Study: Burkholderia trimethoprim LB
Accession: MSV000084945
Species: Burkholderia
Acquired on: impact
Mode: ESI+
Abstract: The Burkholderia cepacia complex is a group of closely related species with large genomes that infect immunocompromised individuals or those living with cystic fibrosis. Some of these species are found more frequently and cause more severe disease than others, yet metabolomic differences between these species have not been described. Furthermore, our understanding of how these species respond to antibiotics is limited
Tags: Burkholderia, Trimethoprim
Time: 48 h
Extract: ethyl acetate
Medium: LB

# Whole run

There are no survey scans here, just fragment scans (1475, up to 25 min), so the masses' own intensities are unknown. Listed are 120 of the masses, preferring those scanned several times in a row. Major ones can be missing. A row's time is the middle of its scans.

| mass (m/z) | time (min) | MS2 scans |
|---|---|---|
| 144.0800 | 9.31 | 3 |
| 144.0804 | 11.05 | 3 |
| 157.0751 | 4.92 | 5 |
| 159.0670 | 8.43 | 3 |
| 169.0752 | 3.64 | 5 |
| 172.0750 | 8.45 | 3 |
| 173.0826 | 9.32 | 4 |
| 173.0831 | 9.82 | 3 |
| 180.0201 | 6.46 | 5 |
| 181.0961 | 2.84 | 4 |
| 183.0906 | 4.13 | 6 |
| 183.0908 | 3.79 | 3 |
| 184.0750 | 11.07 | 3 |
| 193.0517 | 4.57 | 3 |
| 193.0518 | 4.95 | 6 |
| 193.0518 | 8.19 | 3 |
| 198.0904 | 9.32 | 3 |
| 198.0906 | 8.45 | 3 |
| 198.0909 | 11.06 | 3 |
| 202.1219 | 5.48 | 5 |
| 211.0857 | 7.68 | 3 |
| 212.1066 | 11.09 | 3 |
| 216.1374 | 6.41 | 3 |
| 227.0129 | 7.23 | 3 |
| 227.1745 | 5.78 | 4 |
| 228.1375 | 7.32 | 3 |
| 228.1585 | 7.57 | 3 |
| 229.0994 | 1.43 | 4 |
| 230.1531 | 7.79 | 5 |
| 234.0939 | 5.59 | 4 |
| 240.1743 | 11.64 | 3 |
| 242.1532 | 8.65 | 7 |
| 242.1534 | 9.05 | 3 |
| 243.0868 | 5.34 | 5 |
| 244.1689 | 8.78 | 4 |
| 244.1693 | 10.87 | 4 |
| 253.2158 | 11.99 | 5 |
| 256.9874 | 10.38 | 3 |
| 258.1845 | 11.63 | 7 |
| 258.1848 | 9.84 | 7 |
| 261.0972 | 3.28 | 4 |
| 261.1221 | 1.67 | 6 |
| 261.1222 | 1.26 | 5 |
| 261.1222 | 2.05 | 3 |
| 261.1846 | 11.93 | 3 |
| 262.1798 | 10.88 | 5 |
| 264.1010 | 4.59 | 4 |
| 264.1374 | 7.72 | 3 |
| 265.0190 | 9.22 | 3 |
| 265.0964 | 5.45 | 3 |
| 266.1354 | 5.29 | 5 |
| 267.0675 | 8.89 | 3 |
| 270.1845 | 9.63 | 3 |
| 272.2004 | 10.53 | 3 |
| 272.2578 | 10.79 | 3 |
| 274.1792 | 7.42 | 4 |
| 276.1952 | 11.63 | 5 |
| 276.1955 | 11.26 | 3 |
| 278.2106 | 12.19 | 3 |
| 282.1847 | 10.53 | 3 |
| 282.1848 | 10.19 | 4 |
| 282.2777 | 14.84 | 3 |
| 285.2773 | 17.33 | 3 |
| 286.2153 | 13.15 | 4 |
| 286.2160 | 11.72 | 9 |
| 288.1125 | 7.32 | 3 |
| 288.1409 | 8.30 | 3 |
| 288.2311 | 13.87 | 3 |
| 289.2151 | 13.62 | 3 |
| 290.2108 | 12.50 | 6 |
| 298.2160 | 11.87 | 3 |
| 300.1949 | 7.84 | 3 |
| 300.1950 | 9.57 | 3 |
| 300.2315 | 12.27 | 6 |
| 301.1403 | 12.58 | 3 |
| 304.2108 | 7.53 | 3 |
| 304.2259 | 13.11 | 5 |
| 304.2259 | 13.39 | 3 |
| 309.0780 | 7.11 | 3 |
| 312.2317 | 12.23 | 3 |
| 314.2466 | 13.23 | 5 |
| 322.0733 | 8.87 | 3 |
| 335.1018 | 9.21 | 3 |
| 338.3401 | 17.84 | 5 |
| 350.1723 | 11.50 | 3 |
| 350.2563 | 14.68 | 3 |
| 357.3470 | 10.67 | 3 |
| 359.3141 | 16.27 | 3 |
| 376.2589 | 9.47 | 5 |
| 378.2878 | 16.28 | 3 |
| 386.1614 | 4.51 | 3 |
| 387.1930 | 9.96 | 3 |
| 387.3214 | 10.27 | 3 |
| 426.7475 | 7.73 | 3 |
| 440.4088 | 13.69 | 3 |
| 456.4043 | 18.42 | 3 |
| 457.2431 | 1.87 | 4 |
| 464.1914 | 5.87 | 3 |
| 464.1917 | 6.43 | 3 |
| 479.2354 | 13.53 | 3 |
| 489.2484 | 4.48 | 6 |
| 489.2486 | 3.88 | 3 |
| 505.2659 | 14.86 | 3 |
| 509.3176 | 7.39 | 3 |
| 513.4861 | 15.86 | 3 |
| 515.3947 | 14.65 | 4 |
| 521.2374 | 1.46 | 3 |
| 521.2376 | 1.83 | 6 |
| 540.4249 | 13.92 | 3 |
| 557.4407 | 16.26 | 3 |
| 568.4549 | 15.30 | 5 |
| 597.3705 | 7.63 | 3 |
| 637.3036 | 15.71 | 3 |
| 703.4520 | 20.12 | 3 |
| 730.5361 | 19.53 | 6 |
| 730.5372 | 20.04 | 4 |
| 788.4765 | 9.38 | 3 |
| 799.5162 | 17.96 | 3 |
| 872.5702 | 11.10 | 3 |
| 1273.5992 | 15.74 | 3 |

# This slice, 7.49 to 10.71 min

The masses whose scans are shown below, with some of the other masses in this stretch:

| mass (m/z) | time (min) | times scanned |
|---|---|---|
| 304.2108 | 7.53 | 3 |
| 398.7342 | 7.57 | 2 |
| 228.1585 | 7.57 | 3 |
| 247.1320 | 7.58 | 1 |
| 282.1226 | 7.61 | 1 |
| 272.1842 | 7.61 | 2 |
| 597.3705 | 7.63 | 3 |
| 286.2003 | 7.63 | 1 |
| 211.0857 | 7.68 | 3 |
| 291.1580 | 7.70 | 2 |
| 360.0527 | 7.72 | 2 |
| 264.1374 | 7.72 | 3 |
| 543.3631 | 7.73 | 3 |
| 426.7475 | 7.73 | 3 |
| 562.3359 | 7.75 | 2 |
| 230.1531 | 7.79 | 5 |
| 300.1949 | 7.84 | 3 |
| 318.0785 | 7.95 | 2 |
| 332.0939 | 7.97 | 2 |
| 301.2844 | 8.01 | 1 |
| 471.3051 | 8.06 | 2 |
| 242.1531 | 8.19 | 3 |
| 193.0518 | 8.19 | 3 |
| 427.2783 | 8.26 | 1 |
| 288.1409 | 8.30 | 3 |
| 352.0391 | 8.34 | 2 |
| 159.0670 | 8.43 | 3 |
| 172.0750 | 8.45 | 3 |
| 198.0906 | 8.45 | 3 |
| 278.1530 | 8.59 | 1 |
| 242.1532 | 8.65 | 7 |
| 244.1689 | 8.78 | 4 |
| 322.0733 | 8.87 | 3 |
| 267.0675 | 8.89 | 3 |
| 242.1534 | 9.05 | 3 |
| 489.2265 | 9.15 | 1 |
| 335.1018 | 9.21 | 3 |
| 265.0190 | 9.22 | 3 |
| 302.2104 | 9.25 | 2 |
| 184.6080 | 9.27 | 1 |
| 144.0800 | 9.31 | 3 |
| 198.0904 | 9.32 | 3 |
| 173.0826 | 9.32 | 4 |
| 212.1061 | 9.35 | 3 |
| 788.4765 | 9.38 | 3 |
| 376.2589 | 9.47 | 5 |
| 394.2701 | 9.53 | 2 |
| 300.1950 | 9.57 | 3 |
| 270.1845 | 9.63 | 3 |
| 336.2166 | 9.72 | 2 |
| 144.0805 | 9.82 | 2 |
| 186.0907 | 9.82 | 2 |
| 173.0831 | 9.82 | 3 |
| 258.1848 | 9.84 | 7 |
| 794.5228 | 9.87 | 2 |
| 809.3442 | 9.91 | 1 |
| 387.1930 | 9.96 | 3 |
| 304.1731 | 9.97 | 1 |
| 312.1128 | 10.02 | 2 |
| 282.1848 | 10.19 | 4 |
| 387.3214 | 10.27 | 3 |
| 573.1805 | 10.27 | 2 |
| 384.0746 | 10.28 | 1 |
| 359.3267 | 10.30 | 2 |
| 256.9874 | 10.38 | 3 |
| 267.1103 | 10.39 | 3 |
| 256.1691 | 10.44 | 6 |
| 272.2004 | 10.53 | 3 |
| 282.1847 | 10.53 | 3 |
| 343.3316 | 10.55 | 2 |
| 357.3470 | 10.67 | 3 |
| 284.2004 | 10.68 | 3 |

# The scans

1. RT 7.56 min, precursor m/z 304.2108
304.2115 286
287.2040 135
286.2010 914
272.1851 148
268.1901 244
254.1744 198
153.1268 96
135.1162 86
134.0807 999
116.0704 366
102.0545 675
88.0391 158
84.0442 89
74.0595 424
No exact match. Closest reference: 3-hydroxypentanoyl homoserine, CCC(O)CC(=O)NC(CCO)C(=O)O ([M+H]+ 220.1179), shifted by +84.0939 (+C6H12). 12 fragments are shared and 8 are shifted. So [M+H]+ of C15H29NO5. The scaffold is a hypothesis.
Peaks:
74.0595: C3H8NO+
84.0442: C4H6NO+
88.0391: C3H6NO2+
102.0545: C4H8NO2+
116.0704: C5H10NO2+
134.0807: C5H12NO3+
153.1268: C10H17O+
254.1744: C14H24NO3+
268.1901: C15H26NO3+ (loss of 2 H2O)
272.1851: C14H26NO4+ (loss of CH4O)
286.2010: C15H28NO4+ (loss of H2O)
304.2115: C15H30NO5+ precursor

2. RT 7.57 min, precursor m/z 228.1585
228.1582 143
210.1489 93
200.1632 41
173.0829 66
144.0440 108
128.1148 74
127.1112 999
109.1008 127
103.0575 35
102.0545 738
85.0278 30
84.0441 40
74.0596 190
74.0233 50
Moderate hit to C8-homoserine lactone, C1CC(NC(=O)CCCCCCC)C(=O)O1; C12H21NO3 as [M+H]+. The formula is firmer than the structure.
Peaks:
102.0545: C4H8NO2+
109.1008: C8H13+
127.1112: C8H15O+
200.1632: C11H22NO2+ (loss of CO)
210.1489: C12H20NO2+ (loss of H2O)
228.1582: C12H22NO3+ precursor

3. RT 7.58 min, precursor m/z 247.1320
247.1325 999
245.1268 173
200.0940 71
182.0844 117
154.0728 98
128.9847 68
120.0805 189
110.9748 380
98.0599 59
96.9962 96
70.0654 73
Fragments with one fitting formula: 98.0599 C5H8NO+, 70.0654 C4H8N+. Possible markers: 70.0654 (proline immonium).

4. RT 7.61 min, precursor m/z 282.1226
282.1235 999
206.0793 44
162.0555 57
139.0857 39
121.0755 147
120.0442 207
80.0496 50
Best ion formula, uncertain: C16H16N3O2+. This ion alone may not settle the call.
Peaks:
80.0496: C5H6N+
120.0442: C7H6NO+
121.0755: C7H9N2+
139.0857: C7H11N2O+
282.1235: C16H16N3O2+ precursor

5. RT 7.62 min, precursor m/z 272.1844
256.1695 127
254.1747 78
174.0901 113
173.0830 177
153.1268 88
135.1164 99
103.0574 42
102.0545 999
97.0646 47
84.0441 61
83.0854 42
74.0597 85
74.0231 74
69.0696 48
Tentative: 3-hydroxy-C10-homoserine lactone (C14H25NO4, [M+H]+), CCCCCCCC(O)CC(=O)NC1CCOC1=O, or a close isomer.
Peaks:
69.0696: C5H9+
74.0231: C2H4NO2+
74.0597: C3H8NO+
83.0854: C6H11+
84.0441: C4H6NO+
97.0646: C6H9O+
102.0545: C4H8NO2+
135.1164: C10H15+
153.1268: C10H17O+
254.1747: C14H24NO3+ (loss of H2O)

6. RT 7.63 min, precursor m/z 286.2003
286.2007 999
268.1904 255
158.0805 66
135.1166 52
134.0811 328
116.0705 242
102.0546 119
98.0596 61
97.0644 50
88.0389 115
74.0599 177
The ion is C15H28NO4+.
Peaks:
74.0599: C3H8NO+
88.0389: C3H6NO2+
97.0644: C6H9O+
98.0596: C5H8NO+
102.0546: C4H8NO2+
116.0705: C5H10NO2+
134.0811: C5H12NO3+
135.1166: C10H15+
158.0805: C7H12NO3+
268.1904: C15H26NO3+ (loss of H2O)
286.2007: C15H28NO4+ precursor

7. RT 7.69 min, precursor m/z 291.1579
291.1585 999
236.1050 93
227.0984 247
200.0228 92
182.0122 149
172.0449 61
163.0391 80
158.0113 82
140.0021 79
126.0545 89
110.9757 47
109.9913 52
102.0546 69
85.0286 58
Fragments with one fitting formula: 102.0546 C4H8NO2+, 85.0286 C4H5O2+.

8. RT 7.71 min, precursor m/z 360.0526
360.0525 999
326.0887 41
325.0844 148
Ion C20H11ClN3O2+, likely [M+H]+ of C20H10ClN3O2; structure open. Likely class: Indoles and derivatives.
Ranked candidates for C20H10ClN3O2 [M+H]+:
O=C1NC(=O)c2c1c1c3ccccc3[nH]c1c1[nH]c3cc(Cl)ccc3c21 (7%)
O=C1NC(=O)c2c1c1c3ccccc3[nH]c1c1[nH]c3c(Cl)cccc3c21 (7%)
Tjipanazole M, O=C1NC(=O)c2c1c1c3ccccc3[nH]c1c1[nH]c3ccc(Cl)cc3c21 (3%)
none of these (83%)
Peaks:
325.0844: C20H11N3O2+•
360.0525: C20H11ClN3O2+ precursor

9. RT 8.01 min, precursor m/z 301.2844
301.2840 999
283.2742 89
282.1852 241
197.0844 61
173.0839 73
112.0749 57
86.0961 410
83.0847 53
Best ion formula, uncertain: C17H37N2O2+.
Peaks:
83.0847: C6H11+
86.0961: C5H12N+
112.0749: C6H10NO+
283.2742: C17H35N2O+ (loss of H2O)
301.2840: C17H37N2O2+ precursor

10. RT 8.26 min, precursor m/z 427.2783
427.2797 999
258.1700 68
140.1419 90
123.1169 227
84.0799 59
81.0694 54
Fragments with one fitting formula: 123.1169 C9H15+, 84.0799 C5H10N+, 81.0694 C6H9+. Possible markers: 84.0799 (lysine or pipecolate immonium).

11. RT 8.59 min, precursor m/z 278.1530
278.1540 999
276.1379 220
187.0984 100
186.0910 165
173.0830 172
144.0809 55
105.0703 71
The ion is C19H20NO+. Likely class: Quinolines and derivatives.
Peaks:
105.0703: C8H9+
144.0809: C10H10N+
173.0830: C11H11NO+•
186.0910: C12H12NO+ (loss of C7H8)
187.0984: C12H13NO+•
278.1540: C19H20NO+ precursor

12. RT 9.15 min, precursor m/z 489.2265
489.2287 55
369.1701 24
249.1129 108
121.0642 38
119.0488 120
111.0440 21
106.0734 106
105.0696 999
Formula candidates: C31H29N4O2+, score 0.10. Fragments with one fitting formula: 105.0696 C8H9+.

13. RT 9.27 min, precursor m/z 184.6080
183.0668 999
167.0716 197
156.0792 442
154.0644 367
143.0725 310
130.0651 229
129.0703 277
Not annotated.

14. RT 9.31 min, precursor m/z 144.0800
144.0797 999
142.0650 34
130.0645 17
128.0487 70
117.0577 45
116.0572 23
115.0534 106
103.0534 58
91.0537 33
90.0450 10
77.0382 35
The ion is C10H10N+.
Peaks:
77.0382: C6H5+ (loss of C4H5N)
91.0537: C7H7+ (loss of C3H3N)
103.0534: C8H7+ (loss of C2H3N)
115.0534: C9H7+ (loss of CH3N)
117.0577: C8H7N+•
128.0487: C9H6N+ (loss of CH4)
130.0645: C9H8N+ (loss of CH2)
144.0797: C10H10N+ precursor

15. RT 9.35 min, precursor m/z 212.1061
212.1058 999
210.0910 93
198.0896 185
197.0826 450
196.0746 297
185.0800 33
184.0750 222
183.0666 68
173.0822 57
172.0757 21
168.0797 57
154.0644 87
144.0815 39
Formula only (level 4): ion C14H14NO+; adduct uncertain.
Peaks:
154.0644: C11H8N+ (loss of C3H6O)
168.0797: C12H10N+ (loss of C2H4O)
172.0757: C11H10NO+ (loss of C3H4)
173.0822: C11H11NO+•
183.0666: C12H9NO+•
184.0750: C12H10NO+ (loss of C2H4)
196.0746: C13H10NO+ (loss of CH4)
197.0826: C13H11NO+•
198.0896: C13H12NO+ (loss of CH2)
212.1058: C14H14NO+ precursor

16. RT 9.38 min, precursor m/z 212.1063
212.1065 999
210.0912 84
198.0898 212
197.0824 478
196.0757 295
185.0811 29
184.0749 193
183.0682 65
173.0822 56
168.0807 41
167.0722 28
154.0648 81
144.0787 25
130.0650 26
Precursor ion composition C14H14NO+; no structure assigned.
Peaks:
130.0650: C9H8N+ (loss of C5H6O)
154.0648: C11H8N+ (loss of C3H6O)
168.0807: C12H10N+ (loss of C2H4O)
173.0822: C11H11NO+•
183.0682: C12H9NO+•
184.0749: C12H10NO+ (loss of C2H4)
196.0757: C13H10NO+ (loss of CH4)
197.0824: C13H11NO+•
198.0898: C13H12NO+ (loss of CH2)
212.1065: C14H14NO+ precursor

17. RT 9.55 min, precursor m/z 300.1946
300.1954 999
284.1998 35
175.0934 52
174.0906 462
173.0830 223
Ion C19H26NO2+, likely [M+H]+ of C19H25NO2; structure open.
Ranked candidates for C19H25NO2 [M+H]+:
1-methyl-2-(2-oxononyl)quinolin-4-one, CCCCCCCC(=O)Cc1cc(=O)c2ccccc2n1C (17%)
1-methyl-2-(8-oxononyl)quinolin-4-one, CC(=O)CCCCCCCc1cc(=O)c2ccccc2n1C (15%)
1-hydroxy-3-methyl-2-[(E)-non-2-enyl]quinolin-4-one, CCCCCCC=CCc1c(C)c(=O)c2ccccc2n1O (10%)
CCCCCCC1OC1Cc1[nH]c2ccccc2c(=O)c1C (in silico) (3%)
none of these (55%)
Peaks:
173.0830: C11H11NO+•
174.0906: C11H12NO+
300.1954: C19H26NO2+ precursor

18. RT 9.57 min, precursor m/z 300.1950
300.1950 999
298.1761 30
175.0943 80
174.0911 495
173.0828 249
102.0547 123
Ion C19H26NO2+, likely [M+H]+ of C19H25NO2; structure open.
Ranked candidates for C19H25NO2 [M+H]+:
1-methyl-2-(2-oxononyl)quinolin-4-one, CCCCCCCC(=O)Cc1cc(=O)c2ccccc2n1C (16%)
1-methyl-2-(8-oxononyl)quinolin-4-one, CC(=O)CCCCCCCc1cc(=O)c2ccccc2n1C (15%)
1-hydroxy-3-methyl-2-[(E)-non-2-enyl]quinolin-4-one, CCCCCCC=CCc1c(C)c(=O)c2ccccc2n1O (10%)
CCCCCCC1OC1Cc1[nH]c2ccccc2c(=O)c1C (in silico) (3%)
none of these (56%)
Peaks:
102.0547: C4H8NO2+
173.0828: C11H11NO+•
174.0911: C11H12NO+
300.1950: C19H26NO2+ precursor

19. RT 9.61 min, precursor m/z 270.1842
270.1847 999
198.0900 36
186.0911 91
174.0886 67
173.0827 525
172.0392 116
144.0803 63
Ion C18H24NO+, likely [M+H]+ of C18H23NO; structure open. Likely class: Quinolines and derivatives.
Ranked candidates for C18H23NO [M+H]+:
3-methyl-2-[(E)-oct-2-enyl]-1H-quinolin-4-one, CCCCCC=CCc1[nH]c2ccccc2c(=O)c1C (50%)
2-methyl-3-[(E)-oct-1-enyl]-1H-quinolin-4-one, CCCCCCC=Cc1c(C)[nH]c2ccccc2c1=O (9%)
2-(2-methylbutan-2-yl)-2,3,4,10-tetrahydro-1H-acridin-9-one, CCC(C)(C)C1CCc2[nH]c3ccccc3c(=O)c2C1 (3%)
none of these (38%)
Peaks:
144.0803: C10H10N+
173.0827: C11H11NO+•
186.0911: C12H12NO+ (loss of C6H12)
198.0900: C13H12NO+ (loss of C5H12)
270.1847: C18H24NO+ precursor

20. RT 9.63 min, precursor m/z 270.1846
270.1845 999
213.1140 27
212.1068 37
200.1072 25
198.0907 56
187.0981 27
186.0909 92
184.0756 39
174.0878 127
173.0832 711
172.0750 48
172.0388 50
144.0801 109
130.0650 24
Ion C18H24NO+, likely [M+H]+ of C18H23NO; structure open.
Ranked candidates for C18H23NO [M+H]+:
3-methyl-2-[(E)-oct-2-enyl]-1H-quinolin-4-one, CCCCCC=CCc1[nH]c2ccccc2c(=O)c1C (50%)
2-methyl-3-[(E)-oct-1-enyl]-1H-quinolin-4-one, CCCCCCC=Cc1c(C)[nH]c2ccccc2c1=O (9%)
2-(2-methylbutan-2-yl)-2,3,4,10-tetrahydro-1H-acridin-9-one, CCC(C)(C)C1CCc2[nH]c3ccccc3c(=O)c2C1 (3%)
none of these (38%)
Peaks:
144.0801: C10H10N+
172.0750: C11H10NO+ (loss of C7H14)
173.0832: C11H11NO+•
184.0756: C12H10NO+ (loss of C6H14)
186.0909: C12H12NO+ (loss of C6H12)
198.0907: C13H12NO+ (loss of C5H12)
212.1068: C14H14NO+ (loss of C4H10)
270.1845: C18H24NO+ precursor

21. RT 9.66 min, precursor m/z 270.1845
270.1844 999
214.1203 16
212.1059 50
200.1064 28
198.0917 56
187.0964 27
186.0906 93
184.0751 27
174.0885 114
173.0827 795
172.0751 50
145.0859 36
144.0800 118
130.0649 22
Ion C18H24NO+, likely [M+H]+ of C18H23NO; structure open.
Ranked candidates for C18H23NO [M+H]+:
3-methyl-2-[(E)-oct-2-enyl]-1H-quinolin-4-one, CCCCCC=CCc1[nH]c2ccccc2c(=O)c1C (50%)
2-methyl-3-[(E)-oct-1-enyl]-1H-quinolin-4-one, CCCCCCC=Cc1c(C)[nH]c2ccccc2c1=O (9%)
2-(2-methylbutan-2-yl)-2,3,4,10-tetrahydro-1H-acridin-9-one, CCC(C)(C)C1CCc2[nH]c3ccccc3c(=O)c2C1 (3%)
none of these (38%)
Peaks:
144.0800: C10H10N+
172.0751: C11H10NO+ (loss of C7H14)
173.0827: C11H11NO+•
186.0906: C12H12NO+ (loss of C6H12)
198.0917: C13H12NO+ (loss of C5H12)
212.1059: C14H14NO+ (loss of C4H10)
270.1844: C18H24NO+ precursor

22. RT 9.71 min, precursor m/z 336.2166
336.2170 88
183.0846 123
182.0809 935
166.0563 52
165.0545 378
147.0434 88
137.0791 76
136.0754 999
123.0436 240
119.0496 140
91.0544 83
Level 2: C10:0 N-Acyl Tyrosine | C19H29NO4 | [M+H]+ | CCCCCCCCCC(=O)NC(Cc1ccc(O)cc1)C(=O)O.
Peaks:
91.0544: C7H7+ benzyl/tropylium
119.0496: C8H7O+
123.0436: C7H7O2+
136.0754: C8H10NO+ tyrosine immonium
147.0434: C9H7O2+
165.0545: C9H9O3+
182.0809: C9H12NO3+
336.2170: C19H30NO4+ precursor

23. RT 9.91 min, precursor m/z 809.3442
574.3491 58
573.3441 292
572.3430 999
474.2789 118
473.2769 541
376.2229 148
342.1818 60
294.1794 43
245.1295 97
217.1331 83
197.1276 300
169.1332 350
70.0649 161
Fragments with one fitting formula: 169.1332 C9H17N2O+, 70.0649 C4H8N+. Possible markers: 70.0649 (proline immonium).

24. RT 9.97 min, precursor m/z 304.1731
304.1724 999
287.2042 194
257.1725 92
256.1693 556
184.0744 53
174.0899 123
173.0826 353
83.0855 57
Losses from the precursor: CH4S to 256.1693. Fragments with one fitting formula: 83.0855 C6H11+.

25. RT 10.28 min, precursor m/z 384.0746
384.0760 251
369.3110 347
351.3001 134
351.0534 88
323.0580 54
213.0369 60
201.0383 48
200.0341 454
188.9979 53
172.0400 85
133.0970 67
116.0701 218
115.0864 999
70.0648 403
Formula candidates: C17H14N5O4S+, score 0.13. Fragments with one fitting formula: 116.0701 C5H10NO2+, 115.0864 C5H11N2O+, 70.0648 C4H8N+. Possible markers: 70.0648 (proline immonium).

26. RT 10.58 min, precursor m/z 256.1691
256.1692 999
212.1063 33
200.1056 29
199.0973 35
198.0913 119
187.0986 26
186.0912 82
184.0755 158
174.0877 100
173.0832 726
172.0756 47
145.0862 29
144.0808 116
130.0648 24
The ion is C17H22NO+. Likely class: Quinolines and derivatives.
Peaks:
144.0808: C10H10N+
172.0756: C11H10NO+ (loss of C6H12)
173.0832: C11H11NO+•
184.0755: C12H10NO+ (loss of C5H12)
186.0912: C12H12NO+ (loss of C5H10)
198.0913: C13H12NO+ (loss of C4H10)
200.1056: C13H14NO+ (loss of C4H8)
212.1063: C14H14NO+ (loss of C3H8)
256.1692: C17H22NO+ precursor

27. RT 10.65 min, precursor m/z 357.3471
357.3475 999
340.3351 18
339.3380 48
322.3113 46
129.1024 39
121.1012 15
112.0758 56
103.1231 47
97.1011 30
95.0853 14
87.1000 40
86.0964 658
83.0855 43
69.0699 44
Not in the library, but it fragments like 3-hydroxytetradecanoyl cadaverine (CCCCCCCCCCCC(O)CC(=O)NCCCCCN) offset by +28.0313 = +C2H4. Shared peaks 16, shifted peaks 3. So [M+H]+ of C21H44N2O2. Reads as C2H4 more (chain two carbons longer, or two methyls).
Peaks:
69.0699: C5H9+
83.0855: C6H11+
86.0964: C5H12N+
95.0853: C7H11+
97.1011: C7H13+
103.1231: C5H15N2+
112.0758: C6H10NO+
121.1012: C9H13+
129.1024: C6H13N2O+
357.3475: C21H45N2O2+ precursor

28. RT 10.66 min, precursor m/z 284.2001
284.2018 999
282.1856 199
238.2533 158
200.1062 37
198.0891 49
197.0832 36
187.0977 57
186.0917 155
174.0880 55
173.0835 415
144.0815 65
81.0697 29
Ion C19H26NO+, likely [M+H]+ of C19H25NO; structure open.
Peaks:
81.0697: C6H9+
173.0835: C11H11NO+•
186.0917: C12H12NO+ (loss of C7H14)
200.1062: C13H14NO+ (loss of C6H12)
284.2018: C19H26NO+ precursor

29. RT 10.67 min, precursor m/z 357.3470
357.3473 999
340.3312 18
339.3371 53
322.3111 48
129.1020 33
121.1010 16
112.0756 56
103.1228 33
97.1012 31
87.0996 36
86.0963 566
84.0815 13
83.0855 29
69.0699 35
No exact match. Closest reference: 3-hydroxytetradecanoyl cadaverine, CCCCCCCCCCCC(O)CC(=O)NCCCCCN ([M+H]+ 329.3163), shifted by +28.0313 (+C2H4). (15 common, 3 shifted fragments) So [M+H]+ of C21H44N2O2. Probably C2H4 more (chain two carbons longer, or two methyls); the site is not known.
Peaks:
69.0699: C5H9+
83.0855: C6H11+
86.0963: C5H12N+
97.1012: C7H13+
103.1228: C5H15N2+
112.0756: C6H10NO+
121.1010: C9H13+
129.1020: C6H13N2O+
322.3111: C21H40NO+ (loss of H2O + NH3)
357.3473: C21H45N2O2+ precursor

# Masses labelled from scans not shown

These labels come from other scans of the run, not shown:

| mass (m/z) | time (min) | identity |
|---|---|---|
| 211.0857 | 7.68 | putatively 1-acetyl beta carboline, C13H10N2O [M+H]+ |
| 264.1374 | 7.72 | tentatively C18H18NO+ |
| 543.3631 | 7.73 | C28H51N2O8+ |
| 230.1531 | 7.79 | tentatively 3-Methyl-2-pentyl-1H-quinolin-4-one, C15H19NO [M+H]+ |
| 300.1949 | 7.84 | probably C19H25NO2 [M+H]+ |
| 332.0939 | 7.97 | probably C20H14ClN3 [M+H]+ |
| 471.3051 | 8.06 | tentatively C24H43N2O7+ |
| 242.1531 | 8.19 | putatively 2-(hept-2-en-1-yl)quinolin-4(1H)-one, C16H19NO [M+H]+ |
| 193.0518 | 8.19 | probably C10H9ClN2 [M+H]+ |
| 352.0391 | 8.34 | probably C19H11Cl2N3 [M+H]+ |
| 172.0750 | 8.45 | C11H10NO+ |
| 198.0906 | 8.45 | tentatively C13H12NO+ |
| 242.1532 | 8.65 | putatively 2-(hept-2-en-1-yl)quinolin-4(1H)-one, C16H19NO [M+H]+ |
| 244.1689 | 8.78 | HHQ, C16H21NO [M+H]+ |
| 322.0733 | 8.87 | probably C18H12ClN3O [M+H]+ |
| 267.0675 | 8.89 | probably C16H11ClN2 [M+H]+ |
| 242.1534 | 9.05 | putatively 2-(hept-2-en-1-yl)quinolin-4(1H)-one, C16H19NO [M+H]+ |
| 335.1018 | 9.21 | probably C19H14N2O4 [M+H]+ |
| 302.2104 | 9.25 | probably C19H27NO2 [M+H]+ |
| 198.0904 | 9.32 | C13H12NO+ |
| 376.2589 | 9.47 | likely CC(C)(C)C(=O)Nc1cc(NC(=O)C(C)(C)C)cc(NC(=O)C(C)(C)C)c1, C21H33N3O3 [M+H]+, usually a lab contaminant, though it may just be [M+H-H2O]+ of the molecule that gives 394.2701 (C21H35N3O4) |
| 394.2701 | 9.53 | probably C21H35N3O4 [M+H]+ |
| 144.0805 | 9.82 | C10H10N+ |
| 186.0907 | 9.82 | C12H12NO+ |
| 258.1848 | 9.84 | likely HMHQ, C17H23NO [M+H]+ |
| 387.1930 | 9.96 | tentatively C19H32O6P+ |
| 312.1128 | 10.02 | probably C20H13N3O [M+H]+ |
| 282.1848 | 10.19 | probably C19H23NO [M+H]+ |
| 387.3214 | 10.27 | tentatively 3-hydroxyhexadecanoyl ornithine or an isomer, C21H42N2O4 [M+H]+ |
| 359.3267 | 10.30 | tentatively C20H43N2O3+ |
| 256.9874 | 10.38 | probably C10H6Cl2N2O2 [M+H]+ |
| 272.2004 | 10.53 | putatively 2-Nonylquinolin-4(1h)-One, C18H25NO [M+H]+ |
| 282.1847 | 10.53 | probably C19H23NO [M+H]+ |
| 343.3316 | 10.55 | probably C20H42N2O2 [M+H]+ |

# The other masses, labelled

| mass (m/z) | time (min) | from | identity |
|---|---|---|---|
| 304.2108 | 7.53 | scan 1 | probably C15H29NO5 [M+H]+ |
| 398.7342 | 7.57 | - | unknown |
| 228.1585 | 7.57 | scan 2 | tentatively C8-homoserine lactone or an isomer, C12H21NO3 [M+H]+ |
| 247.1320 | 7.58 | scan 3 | unknown |
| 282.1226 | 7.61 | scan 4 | tentatively C16H16N3O2+ |
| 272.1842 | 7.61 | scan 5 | tentatively 3-hydroxy-C10-homoserine lactone or an isomer, C14H25NO4 [M+H]+ |
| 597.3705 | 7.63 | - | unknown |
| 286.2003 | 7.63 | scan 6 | C15H28NO4+ |
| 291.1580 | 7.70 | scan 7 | unknown |
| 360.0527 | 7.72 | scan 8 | probably C20H10ClN3O2 [M+H]+ |
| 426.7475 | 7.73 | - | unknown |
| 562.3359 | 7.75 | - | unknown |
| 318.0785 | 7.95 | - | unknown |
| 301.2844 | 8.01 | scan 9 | tentatively C17H37N2O2+ |
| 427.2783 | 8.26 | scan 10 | unknown |
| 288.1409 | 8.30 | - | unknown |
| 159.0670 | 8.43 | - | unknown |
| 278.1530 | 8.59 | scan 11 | C19H20NO+ |
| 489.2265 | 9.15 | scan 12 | unknown |
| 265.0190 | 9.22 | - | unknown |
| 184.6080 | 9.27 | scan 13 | unknown |
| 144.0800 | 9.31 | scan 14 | C10H10N+ |
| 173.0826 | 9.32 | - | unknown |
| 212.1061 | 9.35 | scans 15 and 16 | C14H14NO+ |
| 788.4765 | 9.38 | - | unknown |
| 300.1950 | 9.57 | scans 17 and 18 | probably C19H25NO2 [M+H]+ |
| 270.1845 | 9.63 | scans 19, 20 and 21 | probably C18H23NO [M+H]+ |
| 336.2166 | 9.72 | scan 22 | putatively C10:0 N-Acyl Tyrosine, C19H29NO4 [M+H]+ |
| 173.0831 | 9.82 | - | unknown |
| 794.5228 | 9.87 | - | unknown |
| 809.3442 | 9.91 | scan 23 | unknown |
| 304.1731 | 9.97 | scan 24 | unknown |
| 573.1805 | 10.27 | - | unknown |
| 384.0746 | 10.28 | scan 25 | unknown |
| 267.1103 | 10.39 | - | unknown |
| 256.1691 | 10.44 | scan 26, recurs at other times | C17H22NO+ (perhaps background, or a peak's tail) |
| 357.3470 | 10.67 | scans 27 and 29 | probably C21H44N2O2 [M+H]+ |
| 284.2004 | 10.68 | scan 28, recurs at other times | probably C19H25NO [M+H]+ (perhaps background, or a peak's tail) |